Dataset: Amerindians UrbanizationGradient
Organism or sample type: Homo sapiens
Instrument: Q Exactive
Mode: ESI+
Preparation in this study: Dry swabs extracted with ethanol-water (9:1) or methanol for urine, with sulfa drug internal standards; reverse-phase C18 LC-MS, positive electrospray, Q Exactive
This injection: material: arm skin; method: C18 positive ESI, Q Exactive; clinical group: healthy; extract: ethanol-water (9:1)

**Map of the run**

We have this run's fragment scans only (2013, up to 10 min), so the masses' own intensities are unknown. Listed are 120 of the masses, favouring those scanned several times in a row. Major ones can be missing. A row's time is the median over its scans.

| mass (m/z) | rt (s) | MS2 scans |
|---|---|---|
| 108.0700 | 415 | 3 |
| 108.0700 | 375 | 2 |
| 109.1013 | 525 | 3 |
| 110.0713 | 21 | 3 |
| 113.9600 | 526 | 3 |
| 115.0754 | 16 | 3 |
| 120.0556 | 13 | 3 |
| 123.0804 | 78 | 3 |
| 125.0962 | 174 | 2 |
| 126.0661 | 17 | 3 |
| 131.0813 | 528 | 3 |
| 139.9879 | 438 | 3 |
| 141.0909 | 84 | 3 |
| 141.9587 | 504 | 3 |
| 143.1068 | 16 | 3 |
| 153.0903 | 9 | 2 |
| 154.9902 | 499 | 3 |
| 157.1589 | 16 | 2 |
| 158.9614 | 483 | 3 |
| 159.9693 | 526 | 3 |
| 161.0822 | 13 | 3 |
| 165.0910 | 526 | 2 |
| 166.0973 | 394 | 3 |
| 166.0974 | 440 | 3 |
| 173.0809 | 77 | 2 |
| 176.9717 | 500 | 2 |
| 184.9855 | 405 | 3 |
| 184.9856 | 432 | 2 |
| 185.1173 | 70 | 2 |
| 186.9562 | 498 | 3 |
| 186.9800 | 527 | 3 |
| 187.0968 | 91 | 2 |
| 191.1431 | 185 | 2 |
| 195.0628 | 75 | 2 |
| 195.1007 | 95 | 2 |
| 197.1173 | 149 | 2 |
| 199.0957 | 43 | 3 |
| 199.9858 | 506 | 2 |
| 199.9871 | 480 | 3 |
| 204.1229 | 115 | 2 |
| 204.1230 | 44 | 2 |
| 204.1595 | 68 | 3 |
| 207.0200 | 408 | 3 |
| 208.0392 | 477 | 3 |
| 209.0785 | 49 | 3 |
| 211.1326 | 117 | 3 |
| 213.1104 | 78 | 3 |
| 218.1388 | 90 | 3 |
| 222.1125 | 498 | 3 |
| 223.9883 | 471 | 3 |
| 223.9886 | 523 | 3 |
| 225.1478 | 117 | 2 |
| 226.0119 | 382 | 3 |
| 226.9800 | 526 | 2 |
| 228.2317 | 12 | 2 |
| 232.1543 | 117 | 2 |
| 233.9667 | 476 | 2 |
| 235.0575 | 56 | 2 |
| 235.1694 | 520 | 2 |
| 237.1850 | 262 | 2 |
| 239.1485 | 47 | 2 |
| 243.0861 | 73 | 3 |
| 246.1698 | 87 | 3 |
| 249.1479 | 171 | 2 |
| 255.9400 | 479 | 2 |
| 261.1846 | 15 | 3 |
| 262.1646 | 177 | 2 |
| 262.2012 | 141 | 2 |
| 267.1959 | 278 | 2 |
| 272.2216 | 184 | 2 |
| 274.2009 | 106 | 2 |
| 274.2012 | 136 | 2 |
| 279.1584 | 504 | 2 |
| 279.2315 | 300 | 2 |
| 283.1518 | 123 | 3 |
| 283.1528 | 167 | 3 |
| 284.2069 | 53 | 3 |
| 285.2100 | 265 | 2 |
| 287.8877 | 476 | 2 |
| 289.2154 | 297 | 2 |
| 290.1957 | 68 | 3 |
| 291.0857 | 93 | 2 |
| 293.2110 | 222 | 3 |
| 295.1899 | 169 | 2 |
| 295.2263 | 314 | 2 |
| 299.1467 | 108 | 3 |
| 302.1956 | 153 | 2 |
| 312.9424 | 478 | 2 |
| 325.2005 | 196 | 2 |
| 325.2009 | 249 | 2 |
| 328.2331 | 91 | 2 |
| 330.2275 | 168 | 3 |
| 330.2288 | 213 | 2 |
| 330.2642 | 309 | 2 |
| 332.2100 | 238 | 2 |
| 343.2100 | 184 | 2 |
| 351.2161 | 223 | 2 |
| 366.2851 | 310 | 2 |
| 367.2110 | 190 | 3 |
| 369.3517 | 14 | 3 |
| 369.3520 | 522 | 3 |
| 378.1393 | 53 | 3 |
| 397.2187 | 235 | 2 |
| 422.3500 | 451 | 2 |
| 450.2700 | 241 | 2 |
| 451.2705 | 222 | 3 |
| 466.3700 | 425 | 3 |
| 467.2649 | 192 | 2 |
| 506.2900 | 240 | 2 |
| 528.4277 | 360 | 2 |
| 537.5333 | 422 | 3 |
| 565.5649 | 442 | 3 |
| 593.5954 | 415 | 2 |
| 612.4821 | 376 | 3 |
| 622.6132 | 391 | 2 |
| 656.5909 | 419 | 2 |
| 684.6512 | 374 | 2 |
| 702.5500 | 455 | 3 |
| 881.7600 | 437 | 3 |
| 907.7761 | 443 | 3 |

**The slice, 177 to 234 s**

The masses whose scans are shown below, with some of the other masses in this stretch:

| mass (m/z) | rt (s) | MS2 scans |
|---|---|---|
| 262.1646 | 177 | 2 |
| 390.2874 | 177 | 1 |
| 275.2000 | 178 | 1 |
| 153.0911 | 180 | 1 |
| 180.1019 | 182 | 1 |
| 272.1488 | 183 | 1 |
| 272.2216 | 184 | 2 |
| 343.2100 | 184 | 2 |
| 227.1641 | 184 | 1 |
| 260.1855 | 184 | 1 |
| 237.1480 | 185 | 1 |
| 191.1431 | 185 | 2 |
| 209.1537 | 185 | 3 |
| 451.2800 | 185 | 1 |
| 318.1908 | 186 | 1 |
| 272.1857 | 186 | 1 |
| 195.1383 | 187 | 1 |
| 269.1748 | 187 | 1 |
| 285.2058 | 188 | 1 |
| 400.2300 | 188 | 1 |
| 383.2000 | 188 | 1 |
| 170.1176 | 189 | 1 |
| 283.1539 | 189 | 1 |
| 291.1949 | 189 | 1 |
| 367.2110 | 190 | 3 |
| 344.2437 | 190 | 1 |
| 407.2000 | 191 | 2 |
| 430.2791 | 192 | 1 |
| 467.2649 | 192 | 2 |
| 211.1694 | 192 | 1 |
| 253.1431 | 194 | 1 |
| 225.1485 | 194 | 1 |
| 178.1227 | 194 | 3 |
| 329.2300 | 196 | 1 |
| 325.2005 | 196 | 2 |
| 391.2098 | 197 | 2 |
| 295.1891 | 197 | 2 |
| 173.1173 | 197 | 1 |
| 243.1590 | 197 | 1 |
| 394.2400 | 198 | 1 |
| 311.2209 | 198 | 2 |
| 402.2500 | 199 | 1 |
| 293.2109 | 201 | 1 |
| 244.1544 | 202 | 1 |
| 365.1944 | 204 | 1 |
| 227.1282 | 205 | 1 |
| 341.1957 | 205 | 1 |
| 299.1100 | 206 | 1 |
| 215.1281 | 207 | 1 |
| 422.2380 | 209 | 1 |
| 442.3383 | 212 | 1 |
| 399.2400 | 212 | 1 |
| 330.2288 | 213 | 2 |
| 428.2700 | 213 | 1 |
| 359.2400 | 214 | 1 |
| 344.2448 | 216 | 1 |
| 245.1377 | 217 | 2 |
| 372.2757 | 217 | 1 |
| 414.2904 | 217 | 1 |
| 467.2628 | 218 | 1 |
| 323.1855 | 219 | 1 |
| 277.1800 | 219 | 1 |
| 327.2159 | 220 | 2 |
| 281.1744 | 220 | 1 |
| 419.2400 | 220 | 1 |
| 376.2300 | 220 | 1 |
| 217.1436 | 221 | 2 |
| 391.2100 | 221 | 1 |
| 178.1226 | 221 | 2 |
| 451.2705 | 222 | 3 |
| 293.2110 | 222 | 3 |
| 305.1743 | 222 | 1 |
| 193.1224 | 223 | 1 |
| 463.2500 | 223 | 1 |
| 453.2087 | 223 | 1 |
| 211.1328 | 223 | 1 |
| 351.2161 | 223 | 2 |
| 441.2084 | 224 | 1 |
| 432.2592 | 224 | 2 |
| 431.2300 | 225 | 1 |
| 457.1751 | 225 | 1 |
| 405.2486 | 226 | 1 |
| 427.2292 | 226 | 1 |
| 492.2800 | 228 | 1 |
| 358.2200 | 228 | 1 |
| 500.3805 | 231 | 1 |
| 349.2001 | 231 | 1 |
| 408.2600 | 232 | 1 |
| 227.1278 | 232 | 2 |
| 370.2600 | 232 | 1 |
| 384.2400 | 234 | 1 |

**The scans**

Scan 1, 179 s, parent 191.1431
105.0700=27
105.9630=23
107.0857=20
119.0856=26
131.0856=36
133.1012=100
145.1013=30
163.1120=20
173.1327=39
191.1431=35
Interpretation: Ion formula C13H19O+; adduct and structure open. (p = 1.00).
Assigned peaks: 191.1431 = precursor; 173.1327 = C13H17+ loss of H2O; 163.1120 = C11H15O+ loss of C2H4; 145.1013 = C11H13+ loss of C2H6O; 131.0856 = C10H11+ loss of C3H8O; 119.0856 = C9H11+ loss of C4H8O; 107.0857 = C8H11+ loss of C5H8O; 105.0700 = C8H9+ loss of C5H10O

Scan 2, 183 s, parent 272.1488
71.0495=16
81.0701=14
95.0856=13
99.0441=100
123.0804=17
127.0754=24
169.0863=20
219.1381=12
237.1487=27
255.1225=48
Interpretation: Tentative composition C13H22NO5+. (p = 0.63).
Assigned peaks: 255.1225 = C13H19O5+ loss of NH3; 169.0863 = C9H13O3+ loss of C4H9NO2; 127.0754 = C7H11O2+ loss of C6H11NO3; 99.0441 = C5H7O2+ loss of C8H15NO3; 95.0856 = C7H11+ loss of C6H11NO5; 81.0701 = C6H9+ loss of C7H13NO5; 71.0495 = C4H7O+

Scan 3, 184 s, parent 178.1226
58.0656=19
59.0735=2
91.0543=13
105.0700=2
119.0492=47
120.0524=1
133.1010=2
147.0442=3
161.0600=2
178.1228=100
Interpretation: Ion formula C11H16NO+; adduct and structure open. (p = 1.00).
Assigned peaks: 178.1228 = precursor; 119.0492 = C8H7O+ loss of C3H9N; 91.0543 = C7H7+ loss of C4H9NO; 58.0656 = C3H8N+ loss of C8H8O
Ranked candidates for C11H16NO [M]+: (2-formylphenyl)methyl-trimethylazanium, C[N+](C)(C)Cc1ccccc1C=O (0.16); trimethyl(phenacyl)azanium, C[N+](C)(C)CC(=O)c1ccccc1 (0.09); (3-formylphenyl)methyl-trimethylazanium, C[N+](C)(C)Cc1cccc(C=O)c1 (0.06); other (0.69)

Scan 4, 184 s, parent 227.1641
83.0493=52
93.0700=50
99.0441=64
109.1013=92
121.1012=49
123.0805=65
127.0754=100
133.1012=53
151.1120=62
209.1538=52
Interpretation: Level 3: related to the [M+H]+ ion of 7-methylidene-10-oxo-4-propan-2-ylundec-5-enoic acid, C=C(C=CC(CCC(=O)O)C(C)C)CCC(C)=O, with -C2H2 (-26.0157 Da). Formula C13H22O3, [M+H]+. The formula is firmer than the structure.
Assigned peaks: 209.1538 = C13H21O2+ loss of H2O; 151.1120 = C10H15O+ loss of C3H8O2; 127.0754 = C7H11O2+ loss of C6H12O; 109.1013 = C8H13+ loss of C5H10O3; 99.0441 = C5H7O2+ loss of C8H16O; 93.0700 = C7H9+ loss of C6H14O3; 83.0493 = C5H7O+ loss of C8H16O2

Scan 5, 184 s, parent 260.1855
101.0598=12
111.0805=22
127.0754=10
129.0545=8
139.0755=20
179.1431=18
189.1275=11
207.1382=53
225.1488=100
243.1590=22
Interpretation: C13H26NO4+; most likely C13H22O4 as [M+NH4]+. No structure assigned. (p = 0.99).
Assigned peaks: 243.1590 = C13H23O4+ loss of NH3; 225.1488 = C13H21O3+ loss of H2O + NH3; 207.1382 = C13H19O2+ loss of 2 H2O + NH3; 189.1275 = C13H17O+; 179.1431 = C12H19O+; 139.0755 = C8H11O2+; 129.0545 = C6H9O3+ loss of C7H17NO; 127.0754 = C7H11O2+ loss of C6H15NO2; 111.0805 = C7H11O+ loss of C6H15NO3; 101.0598 = C5H9O2+ loss of C8H17NO2

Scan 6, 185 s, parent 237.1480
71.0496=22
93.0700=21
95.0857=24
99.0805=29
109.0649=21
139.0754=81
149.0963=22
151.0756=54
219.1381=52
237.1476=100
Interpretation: Ion formula C14H21O3+; adduct and structure open. (p = 1.00).
Assigned peaks: 237.1476 = precursor; 219.1381 = C14H19O2+ loss of H2O; 151.0756 = C9H11O2+ loss of C5H10O; 149.0963 = C10H13O+ loss of C4H8O2; 139.0754 = C8H11O2+ loss of C6H10O; 109.0649 = C7H9O+ loss of C7H12O2; 99.0805 = C6H11O+ loss of C8H10O2; 95.0857 = C7H11+ loss of C7H10O3; 93.0700 = C7H9+ loss of C7H12O3; 71.0496 = C4H7O+ loss of C10H14O2

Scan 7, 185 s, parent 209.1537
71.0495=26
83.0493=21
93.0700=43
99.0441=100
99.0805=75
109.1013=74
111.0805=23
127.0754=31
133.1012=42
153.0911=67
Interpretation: Ion formula C13H21O2+; adduct and structure open. (p = 1.00).
Assigned peaks: 153.0911 = C9H13O2+ loss of C4H8; 127.0754 = C7H11O2+ loss of C6H10; 111.0805 = C7H11O+ loss of C6H10O; 109.1013 = C8H13+ loss of C5H8O2; 99.0805 = C6H11O+ loss of C7H10O; 99.0441 = C5H7O2+ loss of C8H14; 93.0700 = C7H9+ loss of C6H12O2; 83.0493 = C5H7O+ loss of C8H14O; 71.0495 = C4H7O+ loss of C9H14O

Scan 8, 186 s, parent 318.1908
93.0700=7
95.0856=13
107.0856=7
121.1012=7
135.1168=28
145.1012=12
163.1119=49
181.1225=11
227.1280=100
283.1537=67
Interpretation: C15H28NO6+; most likely C15H24O6 as [M+NH4]+. No structure assigned. (p = 0.97).
Assigned peaks: 283.1537 = C15H23O5+ loss of H2O + NH3; 227.1280 = C12H19O4+ loss of C3H9NO2; 181.1225 = C11H17O2+ loss of C4H11NO4; 163.1119 = C11H15O+; 145.1012 = C11H13+; 135.1168 = C10H15+ loss of C5H13NO6; 107.0856 = C8H11+; 95.0856 = C7H11+; 93.0700 = C7H9+

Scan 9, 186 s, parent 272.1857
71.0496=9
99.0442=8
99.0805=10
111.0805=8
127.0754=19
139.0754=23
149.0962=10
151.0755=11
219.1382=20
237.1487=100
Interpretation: C14H26NO4+; most likely C14H22O4 as [M+NH4]+. No structure assigned. (p = 0.98).
Assigned peaks: 237.1487 = C14H21O3+ loss of H2O + NH3; 219.1382 = C14H19O2+ loss of 2 H2O + NH3; 149.0962 = C10H13O+; 139.0754 = C8H11O2+ loss of C6H15NO2; 127.0754 = C7H11O2+ loss of C7H15NO2; 111.0805 = C7H11O+ loss of C7H15NO3; 99.0805 = C6H11O+ loss of C8H15NO3; 99.0442 = C5H7O2+ loss of C9H19NO2; 71.0496 = C4H7O+
Ranked candidates for C14H22O4 [M+NH4]+: tetradecane-2,5,8,11-tetrone, CCCC(=O)CCC(=O)CCC(=O)CCC(C)=O (0.15); other (0.85)

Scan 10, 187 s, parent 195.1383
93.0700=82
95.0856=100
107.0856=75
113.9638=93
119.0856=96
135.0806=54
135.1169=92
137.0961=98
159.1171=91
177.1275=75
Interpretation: Ion formula C12H19O2+; adduct and structure open. (p = 1.00).
Assigned peaks: 177.1275 = C12H17O+ loss of H2O; 159.1171 = C12H15+ loss of 2 H2O; 137.0961 = C9H13O+ loss of C3H6O; 135.1169 = C10H15+ loss of C2H4O2; 135.0806 = C9H11O+ loss of C3H8O; 119.0856 = C9H11+ loss of C3H8O2; 107.0856 = C8H11+ loss of C4H8O2; 95.0856 = C7H11+ loss of C5H8O2; 93.0700 = C7H9+ loss of C5H10O2

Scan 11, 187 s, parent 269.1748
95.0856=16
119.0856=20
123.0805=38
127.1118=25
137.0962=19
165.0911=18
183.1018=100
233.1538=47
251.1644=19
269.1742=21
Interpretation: Ion formula C15H25O4+; adduct and structure open. (p = 1.00).
Assigned peaks: 269.1742 = precursor; 251.1644 = C15H23O3+ loss of H2O; 233.1538 = C15H21O2+ loss of 2 H2O; 183.1018 = C10H15O3+ loss of C5H10O; 165.0911 = C10H13O2+ loss of C5H12O2; 137.0962 = C9H13O+ loss of C6H12O3; 127.1118 = C8H15O+ loss of C7H10O3; 119.0856 = C9H11+ loss of C6H14O4; 95.0856 = C7H11+ loss of C8H14O4

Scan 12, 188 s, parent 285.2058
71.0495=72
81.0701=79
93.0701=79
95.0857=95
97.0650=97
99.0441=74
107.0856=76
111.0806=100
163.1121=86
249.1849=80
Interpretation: Ion formula C16H29O4+; adduct and structure open. (p = 1.00).
Assigned peaks: 249.1849 = C16H25O2+ loss of 2 H2O; 111.0806 = C7H11O+ loss of C9H18O3; 107.0856 = C8H11+ loss of C8H18O4; 99.0441 = C5H7O2+ loss of C11H22O2; 97.0650 = C6H9O+ loss of C10H20O3; 95.0857 = C7H11+ loss of C9H18O4; 93.0701 = C7H9+ loss of C9H20O4; 81.0701 = C6H9+; 71.0495 = C4H7O+

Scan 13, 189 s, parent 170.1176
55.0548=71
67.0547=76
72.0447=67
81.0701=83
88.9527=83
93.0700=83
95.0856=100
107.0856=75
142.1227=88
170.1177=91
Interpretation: Ion formula C9H16NO2+; adduct and structure open. Possibly formed in the source. (p = 0.99).
Assigned peaks: 170.1177 = precursor; 107.0856 = C8H11+ loss of CH5NO2; 95.0856 = C7H11+ loss of C2H5NO2; 93.0700 = C7H9+ loss of C2H7NO2; 81.0701 = C6H9+ loss of C3H7NO2; 67.0547 = C5H7+ loss of C4H9NO2; 55.0548 = C4H7+ loss of C5H9NO2

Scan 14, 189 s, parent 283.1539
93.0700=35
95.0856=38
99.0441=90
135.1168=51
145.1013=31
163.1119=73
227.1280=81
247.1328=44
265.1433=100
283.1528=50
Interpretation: Comes out with scan 8, and the two masses fit one molecule, C15H24O6, as [M+NH4]+ there and [M+H-H2O]+ here. The ion is then C15H23O5+.
Assigned peaks: 283.1528 = precursor; 265.1433 = C15H21O4+ loss of H2O; 247.1328 = C15H19O3+ loss of 2 H2O; 227.1280 = C12H19O4+ loss of C3H4O; 163.1119 = C11H15O+ loss of C4H8O4; 145.1013 = C11H13+ loss of C4H10O5; 135.1168 = C10H15+ loss of C5H8O5; 99.0441 = C5H7O2+ loss of C10H16O3; 95.0856 = C7H11+ loss of C8H12O5; 93.0700 = C7H9+ loss of C8H14O5

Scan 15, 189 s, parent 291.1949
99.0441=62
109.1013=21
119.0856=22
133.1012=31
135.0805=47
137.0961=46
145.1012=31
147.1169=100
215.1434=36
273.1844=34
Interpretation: Ion formula C18H27O3+; adduct and structure open. (p = 1.00).
Assigned peaks: 273.1844 = C18H25O2+ loss of H2O; 215.1434 = C15H19O+ loss of C3H8O2; 147.1169 = C11H15+ loss of C7H12O3; 145.1012 = C11H13+ loss of C7H14O3; 137.0961 = C9H13O+ loss of C9H14O2; 135.0805 = C9H11O+ loss of C9H16O2; 119.0856 = C9H11+ loss of C9H16O3; 109.1013 = C8H13+ loss of C10H14O3; 99.0441 = C5H7O2+ loss of C13H20O

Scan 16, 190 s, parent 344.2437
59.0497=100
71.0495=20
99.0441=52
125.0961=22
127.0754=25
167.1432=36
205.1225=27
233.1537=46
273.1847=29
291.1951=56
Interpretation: C18H34NO5+; most likely C18H30O5 as [M+NH4]+. No structure assigned. (p = 0.98).
Assigned peaks: 291.1951 = C18H27O3+ loss of 2 H2O + NH3; 273.1847 = C18H25O2+; 233.1537 = C15H21O2+; 167.1432 = C11H19O+ loss of C7H15NO4; 127.0754 = C7H11O2+; 99.0441 = C5H7O2+; 71.0495 = C4H7O+; 59.0497 = C3H7O+

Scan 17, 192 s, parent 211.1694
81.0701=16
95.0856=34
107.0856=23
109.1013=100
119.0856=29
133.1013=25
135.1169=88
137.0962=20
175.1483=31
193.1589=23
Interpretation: Ion formula C13H23O2+; adduct and structure open. (p = 1.00).
Assigned peaks: 193.1589 = C13H21O+ loss of H2O; 175.1483 = C13H19+ loss of 2 H2O; 137.0962 = C9H13O+ loss of C4H10O; 135.1169 = C10H15+ loss of C3H8O2; 109.1013 = C8H13+ loss of C5H10O2; 107.0856 = C8H11+ loss of C5H12O2; 95.0856 = C7H11+ loss of C6H12O2; 81.0701 = C6H9+ loss of C7H14O2

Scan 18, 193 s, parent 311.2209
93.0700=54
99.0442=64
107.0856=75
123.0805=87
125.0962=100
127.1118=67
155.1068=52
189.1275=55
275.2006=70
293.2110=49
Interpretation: Ion formula C18H31O4+; adduct and structure open. (p = 1.00).
Assigned peaks: 293.2110 = C18H29O3+ loss of H2O; 275.2006 = C18H27O2+ loss of 2 H2O; 155.1068 = C9H15O2+ loss of C9H16O2; 127.1118 = C8H15O+ loss of C10H16O3; 107.0856 = C8H11+; 99.0442 = C5H7O2+; 93.0700 = C7H9+

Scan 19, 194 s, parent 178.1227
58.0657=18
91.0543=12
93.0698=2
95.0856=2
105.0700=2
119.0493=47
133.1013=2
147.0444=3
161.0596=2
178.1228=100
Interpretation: Ion formula C11H16NO+; adduct and structure open. (p = 1.00).
Assigned peaks: 178.1228 = precursor; 119.0493 = C8H7O+ loss of C3H9N; 105.0700 = C8H9+ loss of C3H7NO; 95.0856 = C7H11+ loss of C4H5NO; 91.0543 = C7H7+ loss of C4H9NO; 58.0657 = C3H8N+ loss of C8H8O
Ranked candidates for C11H16NO [M]+: (2-formylphenyl)methyl-trimethylazanium, C[N+](C)(C)Cc1ccccc1C=O (0.16); trimethyl(phenacyl)azanium, C[N+](C)(C)CC(=O)c1ccccc1 (0.09); (3-formylphenyl)methyl-trimethylazanium, C[N+](C)(C)Cc1cccc(C=O)c1 (0.06); other (0.69)

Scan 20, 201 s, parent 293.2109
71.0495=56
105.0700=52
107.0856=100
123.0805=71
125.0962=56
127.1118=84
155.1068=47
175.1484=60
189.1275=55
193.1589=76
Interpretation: Ion formula C18H29O3+; adduct and structure open. (p = 1.00).
Assigned peaks: 193.1589 = C13H21O+ loss of C5H8O2; 189.1275 = C13H17O+ loss of C5H12O2; 175.1484 = C13H19+ loss of C5H10O3; 155.1068 = C9H15O2+ loss of C9H14O; 127.1118 = C8H15O+ loss of C10H14O2; 107.0856 = C8H11+ loss of C10H18O3; 105.0700 = C8H9+ loss of C10H20O3; 71.0495 = C4H7O+

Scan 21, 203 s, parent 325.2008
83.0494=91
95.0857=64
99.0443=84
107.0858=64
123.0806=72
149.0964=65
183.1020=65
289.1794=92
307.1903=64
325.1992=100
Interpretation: Ion formula C18H29O5+; adduct and structure open. (p = 0.93).
Assigned peaks: 325.1992 = precursor; 307.1903 = C18H27O4+ loss of H2O; 289.1794 = C18H25O3+ loss of 2 H2O; 183.1020 = C10H15O3+ loss of C8H14O2; 149.0964 = C10H13O+ loss of C8H16O4; 107.0858 = C8H11+; 99.0443 = C5H7O2+; 95.0857 = C7H11+; 83.0494 = C5H7O+

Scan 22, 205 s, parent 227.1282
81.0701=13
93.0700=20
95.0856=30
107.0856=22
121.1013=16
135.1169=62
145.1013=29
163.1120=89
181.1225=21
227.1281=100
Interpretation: Ion formula C12H19O4+; adduct and structure open. (p = 1.00).
Assigned peaks: 227.1281 = precursor; 181.1225 = C11H17O2+ loss of CH2O2; 163.1120 = C11H15O+ loss of CH2O2 + H2O; 145.1013 = C11H13+; 135.1169 = C10H15+ loss of C2H4O4; 107.0856 = C8H11+ loss of C4H8O4; 95.0856 = C7H11+ loss of C5H8O4; 93.0700 = C7H9+ loss of C5H10O4; 81.0701 = C6H9+ loss of C6H10O4

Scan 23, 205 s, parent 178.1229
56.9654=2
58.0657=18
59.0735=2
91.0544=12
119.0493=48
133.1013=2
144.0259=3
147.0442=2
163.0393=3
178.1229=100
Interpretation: Ion formula C11H16NO+; adduct and structure open. (p = 1.00).
Assigned peaks: 178.1229 = precursor; 119.0493 = C8H7O+ loss of C3H9N; 91.0544 = C7H7+ loss of C4H9NO; 58.0657 = C3H8N+ loss of C8H8O
Ranked candidates for C11H16NO [M]+: (2-formylphenyl)methyl-trimethylazanium, C[N+](C)(C)Cc1ccccc1C=O (0.16); trimethyl(phenacyl)azanium, C[N+](C)(C)CC(=O)c1ccccc1 (0.09); (3-formylphenyl)methyl-trimethylazanium, C[N+](C)(C)Cc1cccc(C=O)c1 (0.06); other (0.69)

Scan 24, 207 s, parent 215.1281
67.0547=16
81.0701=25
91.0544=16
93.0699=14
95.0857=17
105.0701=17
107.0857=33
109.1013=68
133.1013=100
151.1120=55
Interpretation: Ion formula C11H19O4+; adduct and structure open. (p = 1.00).
Assigned peaks: 151.1120 = C10H15O+ loss of CH2O2 + H2O; 109.1013 = C8H13+ loss of C3H6O4; 107.0857 = C8H11+ loss of C3H8O4; 105.0701 = C8H9+; 95.0857 = C7H11+ loss of C4H8O4; 93.0699 = C7H9+ loss of C4H10O4; 91.0544 = C7H7+; 81.0701 = C6H9+ loss of C5H10O4; 67.0547 = C5H7+ loss of C6H12O4

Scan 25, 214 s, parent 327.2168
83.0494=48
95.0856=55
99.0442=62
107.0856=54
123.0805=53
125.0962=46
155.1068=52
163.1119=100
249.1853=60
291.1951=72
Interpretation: Ion formula C18H31O5+; adduct and structure open. (p = 0.99).
Assigned peaks: 291.1951 = C18H27O3+ loss of 2 H2O; 249.1853 = C16H25O2+ loss of C2H6O3; 163.1119 = C11H15O+ loss of C7H16O4; 155.1068 = C9H15O2+ loss of C9H16O3; 107.0856 = C8H11+; 99.0442 = C5H7O2+; 95.0856 = C7H11+; 83.0494 = C5H7O+

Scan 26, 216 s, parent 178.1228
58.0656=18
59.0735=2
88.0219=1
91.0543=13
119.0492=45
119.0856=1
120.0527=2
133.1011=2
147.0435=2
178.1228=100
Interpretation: Ion formula C11H16NO+; adduct and structure open. (p = 1.00).
Assigned peaks: 178.1228 = precursor; 119.0492 = C8H7O+ loss of C3H9N; 91.0543 = C7H7+ loss of C4H9NO; 58.0656 = C3H8N+ loss of C8H8O
Ranked candidates for C11H16NO [M]+: (2-formylphenyl)methyl-trimethylazanium, C[N+](C)(C)Cc1ccccc1C=O (0.16); trimethyl(phenacyl)azanium, C[N+](C)(C)CC(=O)c1ccccc1 (0.09); (3-formylphenyl)methyl-trimethylazanium, C[N+](C)(C)Cc1cccc(C=O)c1 (0.06); other (0.69)

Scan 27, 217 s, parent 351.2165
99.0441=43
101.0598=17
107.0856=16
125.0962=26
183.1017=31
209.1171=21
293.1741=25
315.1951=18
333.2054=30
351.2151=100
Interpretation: Ion formula C20H31O5+; adduct and structure open. (p = 1.00).
Assigned peaks: 351.2151 = precursor; 333.2054 = C20H29O4+ loss of H2O; 315.1951 = C20H27O3+ loss of 2 H2O; 293.1741 = C17H25O4+ loss of C3H6O; 209.1171 = C12H17O3+ loss of C8H14O2; 183.1017 = C10H15O3+ loss of C10H16O2; 107.0856 = C8H11+; 101.0598 = C5H9O2+; 99.0441 = C5H7O2+

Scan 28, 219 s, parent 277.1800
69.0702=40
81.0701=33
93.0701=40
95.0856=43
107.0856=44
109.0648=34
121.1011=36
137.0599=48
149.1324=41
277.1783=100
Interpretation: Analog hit: 2-Methyl-6-methylidene-9-propan-2-yl-11-oxatricyclo[6.2.1.01,5]undecan-8-ol | C=C1CC2(O)OC3(CC2C(C)C)C(C)CCC13 | [M+H-H2O]+ | delta +58.0055 | +C2H2O2. That gives C17H25O3+. The scaffold is a hypothesis.
Assigned peaks: 277.1783 = precursor; 149.1324 = C11H17+ loss of C6H8O3; 137.0599 = C8H9O2+ loss of C9H16O; 109.0648 = C7H9O+ loss of C10H16O2; 107.0856 = C8H11+ loss of C9H14O3; 95.0856 = C7H11+ loss of C10H14O3; 93.0701 = C7H9+ loss of C10H16O3; 81.0701 = C6H9+ loss of C11H16O3; 69.0702 = C5H9+

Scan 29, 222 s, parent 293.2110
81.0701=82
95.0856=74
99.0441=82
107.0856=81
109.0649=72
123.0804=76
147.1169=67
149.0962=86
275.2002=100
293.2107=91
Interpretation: Ion formula C18H29O3+; adduct and structure open. (p = 1.00).
Assigned peaks: 293.2107 = precursor; 275.2002 = C18H27O2+ loss of H2O; 149.0962 = C10H13O+ loss of C8H16O2; 147.1169 = C11H15+ loss of C7H14O3; 109.0649 = C7H9O+ loss of C11H20O2; 107.0856 = C8H11+ loss of C10H18O3; 99.0441 = C5H7O2+ loss of C13H22O; 95.0856 = C7H11+ loss of C11H18O3; 81.0701 = C6H9+

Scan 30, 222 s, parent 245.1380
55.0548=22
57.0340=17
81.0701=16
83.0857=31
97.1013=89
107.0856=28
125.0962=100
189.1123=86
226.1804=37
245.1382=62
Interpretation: Ion formula C12H21O5+; adduct and structure open. (p = 1.00).
Assigned peaks: 245.1382 = precursor; 189.1123 = C9H17O4+ loss of C3H4O; 107.0856 = C8H11+ loss of C4H10O5; 97.1013 = C7H13+ loss of C5H8O5; 83.0857 = C6H11+ loss of C6H10O5; 81.0701 = C6H9+ loss of C6H12O5; 57.0340 = C3H5O+ loss of C9H16O4; 55.0548 = C4H7+ loss of C8H14O5

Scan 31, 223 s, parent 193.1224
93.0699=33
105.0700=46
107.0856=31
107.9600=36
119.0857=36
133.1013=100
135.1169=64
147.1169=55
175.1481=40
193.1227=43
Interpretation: Ion formula C12H17O2+; adduct and structure open. (p = 1.00).
Assigned peaks: 193.1227 = precursor; 147.1169 = C11H15+ loss of CH2O2; 135.1169 = C10H15+ loss of C2H2O2; 119.0857 = C9H11+ loss of C3H6O2; 107.0856 = C8H11+ loss of C4H6O2; 105.0700 = C8H9+ loss of C4H8O2; 93.0699 = C7H9+ loss of C5H8O2

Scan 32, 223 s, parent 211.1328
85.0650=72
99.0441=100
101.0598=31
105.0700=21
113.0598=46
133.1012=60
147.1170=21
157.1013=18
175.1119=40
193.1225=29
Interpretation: Ion formula C12H19O3+; adduct and structure open. (p = 1.00).
Assigned peaks: 193.1225 = C12H17O2+ loss of H2O; 175.1119 = C12H15O+ loss of 2 H2O; 157.1013 = C12H13+ loss of 3 H2O; 147.1170 = C11H15+ loss of CH2O2 + H2O; 113.0598 = C6H9O2+ loss of C6H10O; 105.0700 = C8H9+ loss of C4H10O3; 101.0598 = C5H9O2+ loss of C7H10O; 99.0441 = C5H7O2+ loss of C7H12O; 85.0650 = C5H9O+ loss of C7H10O2

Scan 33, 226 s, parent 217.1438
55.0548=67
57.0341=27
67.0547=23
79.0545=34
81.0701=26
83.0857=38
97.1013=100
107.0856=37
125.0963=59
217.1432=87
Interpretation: Ion formula C11H21O4+; adduct and structure open. Possibly formed in the source. (p = 1.00).
Assigned peaks: 217.1432 = precursor; 107.0856 = C8H11+; 97.1013 = C7H13+ loss of C4H8O4; 83.0857 = C6H11+ loss of C5H10O4; 81.0701 = C6H9+ loss of C5H12O4; 79.0545 = C6H7+; 67.0547 = C5H7+ loss of C6H14O4; 57.0341 = C3H5O+ loss of C8H16O3; 55.0548 = C4H7+ loss of C7H14O4

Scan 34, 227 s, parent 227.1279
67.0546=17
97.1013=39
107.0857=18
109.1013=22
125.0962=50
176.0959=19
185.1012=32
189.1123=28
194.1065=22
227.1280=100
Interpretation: Ion formula C12H19O4+; adduct and structure open. Possibly formed in the source. (p = 0.99).
Assigned peaks: 227.1280 = precursor; 189.1123 = C9H17O4+ loss of C3H2; 109.1013 = C8H13+ loss of C4H6O4; 107.0857 = C8H11+ loss of C4H8O4; 97.1013 = C7H13+ loss of C5H6O4; 67.0546 = C5H7+ loss of C7H12O4

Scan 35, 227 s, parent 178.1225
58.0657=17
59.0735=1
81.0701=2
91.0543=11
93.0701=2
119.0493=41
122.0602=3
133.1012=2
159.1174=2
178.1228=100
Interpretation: Ion formula C11H16NO+; adduct and structure open. (p = 1.00).
Assigned peaks: 178.1228 = precursor; 122.0602 = C7H8NO+ loss of C4H8; 119.0493 = C8H7O+ loss of C3H9N; 93.0701 = C7H9+ loss of C4H7NO; 91.0543 = C7H7+ loss of C4H9NO; 81.0701 = C6H9+ loss of C5H7NO; 58.0657 = C3H8N+ loss of C8H8O
Ranked candidates for C11H16NO [M]+: (2-formylphenyl)methyl-trimethylazanium, C[N+](C)(C)Cc1ccccc1C=O (0.16); trimethyl(phenacyl)azanium, C[N+](C)(C)CC(=O)c1ccccc1 (0.09); (3-formylphenyl)methyl-trimethylazanium, C[N+](C)(C)Cc1cccc(C=O)c1 (0.06); other (0.69)

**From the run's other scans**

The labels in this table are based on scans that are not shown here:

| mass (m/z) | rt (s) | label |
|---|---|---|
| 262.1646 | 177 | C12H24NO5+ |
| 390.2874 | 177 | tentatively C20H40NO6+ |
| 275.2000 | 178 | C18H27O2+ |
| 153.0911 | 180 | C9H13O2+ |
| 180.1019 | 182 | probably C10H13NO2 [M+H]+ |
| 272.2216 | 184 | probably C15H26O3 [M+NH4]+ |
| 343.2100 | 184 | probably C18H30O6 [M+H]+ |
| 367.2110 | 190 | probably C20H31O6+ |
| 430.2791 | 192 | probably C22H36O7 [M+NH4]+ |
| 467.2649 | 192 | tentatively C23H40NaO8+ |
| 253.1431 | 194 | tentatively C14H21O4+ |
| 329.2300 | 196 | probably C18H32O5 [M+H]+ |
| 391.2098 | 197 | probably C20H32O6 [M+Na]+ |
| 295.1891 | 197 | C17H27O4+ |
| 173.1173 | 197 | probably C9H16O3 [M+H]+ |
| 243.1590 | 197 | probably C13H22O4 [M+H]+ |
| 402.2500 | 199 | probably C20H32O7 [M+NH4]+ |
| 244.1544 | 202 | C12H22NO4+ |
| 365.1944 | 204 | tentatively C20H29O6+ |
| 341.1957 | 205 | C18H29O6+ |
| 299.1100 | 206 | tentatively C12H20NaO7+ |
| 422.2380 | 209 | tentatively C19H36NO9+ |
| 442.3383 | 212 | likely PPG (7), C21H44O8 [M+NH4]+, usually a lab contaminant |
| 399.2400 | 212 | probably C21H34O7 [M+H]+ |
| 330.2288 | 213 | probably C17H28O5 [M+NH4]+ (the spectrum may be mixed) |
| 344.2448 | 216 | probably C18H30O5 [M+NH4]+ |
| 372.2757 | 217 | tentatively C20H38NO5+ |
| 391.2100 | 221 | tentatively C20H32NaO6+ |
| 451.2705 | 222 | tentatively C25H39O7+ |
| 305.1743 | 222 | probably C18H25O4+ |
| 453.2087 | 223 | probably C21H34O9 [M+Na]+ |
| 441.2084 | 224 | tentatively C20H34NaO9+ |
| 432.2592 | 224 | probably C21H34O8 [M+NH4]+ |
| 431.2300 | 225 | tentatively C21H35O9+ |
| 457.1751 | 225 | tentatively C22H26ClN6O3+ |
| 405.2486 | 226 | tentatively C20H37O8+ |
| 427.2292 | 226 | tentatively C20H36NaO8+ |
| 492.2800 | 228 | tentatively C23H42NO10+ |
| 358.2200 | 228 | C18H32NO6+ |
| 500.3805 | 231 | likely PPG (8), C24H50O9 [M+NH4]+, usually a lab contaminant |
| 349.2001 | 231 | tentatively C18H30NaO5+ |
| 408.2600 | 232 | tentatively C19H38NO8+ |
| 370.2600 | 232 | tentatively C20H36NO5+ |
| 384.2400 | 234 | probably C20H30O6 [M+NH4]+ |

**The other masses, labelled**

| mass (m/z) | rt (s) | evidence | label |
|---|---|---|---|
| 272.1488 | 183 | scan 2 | tentatively C13H22NO5+ |
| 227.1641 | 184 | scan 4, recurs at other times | probably C13H22O3 [M+H]+ (perhaps background, or a peak's tail) |
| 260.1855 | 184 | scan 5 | probably C13H22O4 [M+NH4]+ |
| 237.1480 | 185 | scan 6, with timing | probably [M+H-H2O]+ of the molecule that gives 272.1857 (C14H22O4) |
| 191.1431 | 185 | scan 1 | C13H19O+ |
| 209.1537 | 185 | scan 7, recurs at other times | C13H21O2+ (perhaps background, or a peak's tail) |
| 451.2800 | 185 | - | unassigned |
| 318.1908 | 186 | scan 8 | probably C15H24O6 [M+NH4]+ |
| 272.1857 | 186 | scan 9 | probably C14H22O4 [M+NH4]+ |
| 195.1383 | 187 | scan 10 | C12H19O2+ |
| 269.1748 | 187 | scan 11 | C15H25O4+ |
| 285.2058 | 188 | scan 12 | C16H29O4+ |
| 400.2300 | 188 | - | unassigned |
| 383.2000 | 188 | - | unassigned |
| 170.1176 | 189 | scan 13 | C9H16NO2+ |
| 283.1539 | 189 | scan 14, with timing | probably [M+H-H2O]+ of the molecule that gives 318.1908 (C15H24O6) |
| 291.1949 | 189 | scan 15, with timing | probably [M+H-2H2O]+ of the molecule that gives 344.2437 (C18H30O5) |
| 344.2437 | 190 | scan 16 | probably C18H30O5 [M+NH4]+ |
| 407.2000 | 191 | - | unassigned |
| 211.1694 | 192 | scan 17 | C13H23O2+ |
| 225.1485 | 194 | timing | probably [M+H-H2O]+ of the molecule that gives 243.1590 (C13H22O4) |
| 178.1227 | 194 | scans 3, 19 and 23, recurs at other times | C11H16NO+ (perhaps background, or a peak's tail) |
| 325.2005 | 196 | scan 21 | C18H29O5+ |
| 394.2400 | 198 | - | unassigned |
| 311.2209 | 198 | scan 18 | C18H31O4+ |
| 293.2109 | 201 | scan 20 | C18H29O3+ |
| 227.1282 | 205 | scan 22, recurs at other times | C12H19O4+ (perhaps background, or a peak's tail) |
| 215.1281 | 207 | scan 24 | C11H19O4+ |
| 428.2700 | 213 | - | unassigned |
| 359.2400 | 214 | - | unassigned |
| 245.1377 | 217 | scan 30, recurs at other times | C12H21O5+ (perhaps background, or a peak's tail) |
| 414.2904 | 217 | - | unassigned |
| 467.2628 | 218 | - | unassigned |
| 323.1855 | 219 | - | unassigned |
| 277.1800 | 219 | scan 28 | C17H25O3+ |
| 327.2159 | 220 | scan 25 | C18H31O5+ |
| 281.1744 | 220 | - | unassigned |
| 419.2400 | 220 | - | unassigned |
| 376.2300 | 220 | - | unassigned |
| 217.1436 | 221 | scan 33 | C11H21O4+ |
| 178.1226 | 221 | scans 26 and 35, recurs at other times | C11H16NO+ (perhaps background, or a peak's tail) |
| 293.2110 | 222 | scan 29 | C18H29O3+ |
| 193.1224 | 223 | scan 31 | C12H17O2+ |
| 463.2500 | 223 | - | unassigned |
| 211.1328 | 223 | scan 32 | C12H19O3+ |
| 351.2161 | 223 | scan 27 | C20H31O5+ |
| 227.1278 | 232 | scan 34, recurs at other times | C12H19O4+ (perhaps background, or a peak's tail) |

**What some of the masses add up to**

- At 186 s, 2 masses probably come from one molecule, C15H24O6: 318.1908 [M+NH4]+ and 283.1539 [M+H-H2O]+.
- At 186 s, 2 masses probably come from one molecule, C14H22O4: 272.1857 [M+NH4]+ and 237.1480 [M+H-H2O]+.
- At 190 s, 2 masses probably come from one molecule, C18H30O5: 344.2437 [M+NH4]+ and 291.1949 [M+H-2H2O]+.
- At 197 s, 2 masses probably come from one molecule, C13H22O4: 243.1590 [M+H]+ and 225.1485 [M+H-H2O]+.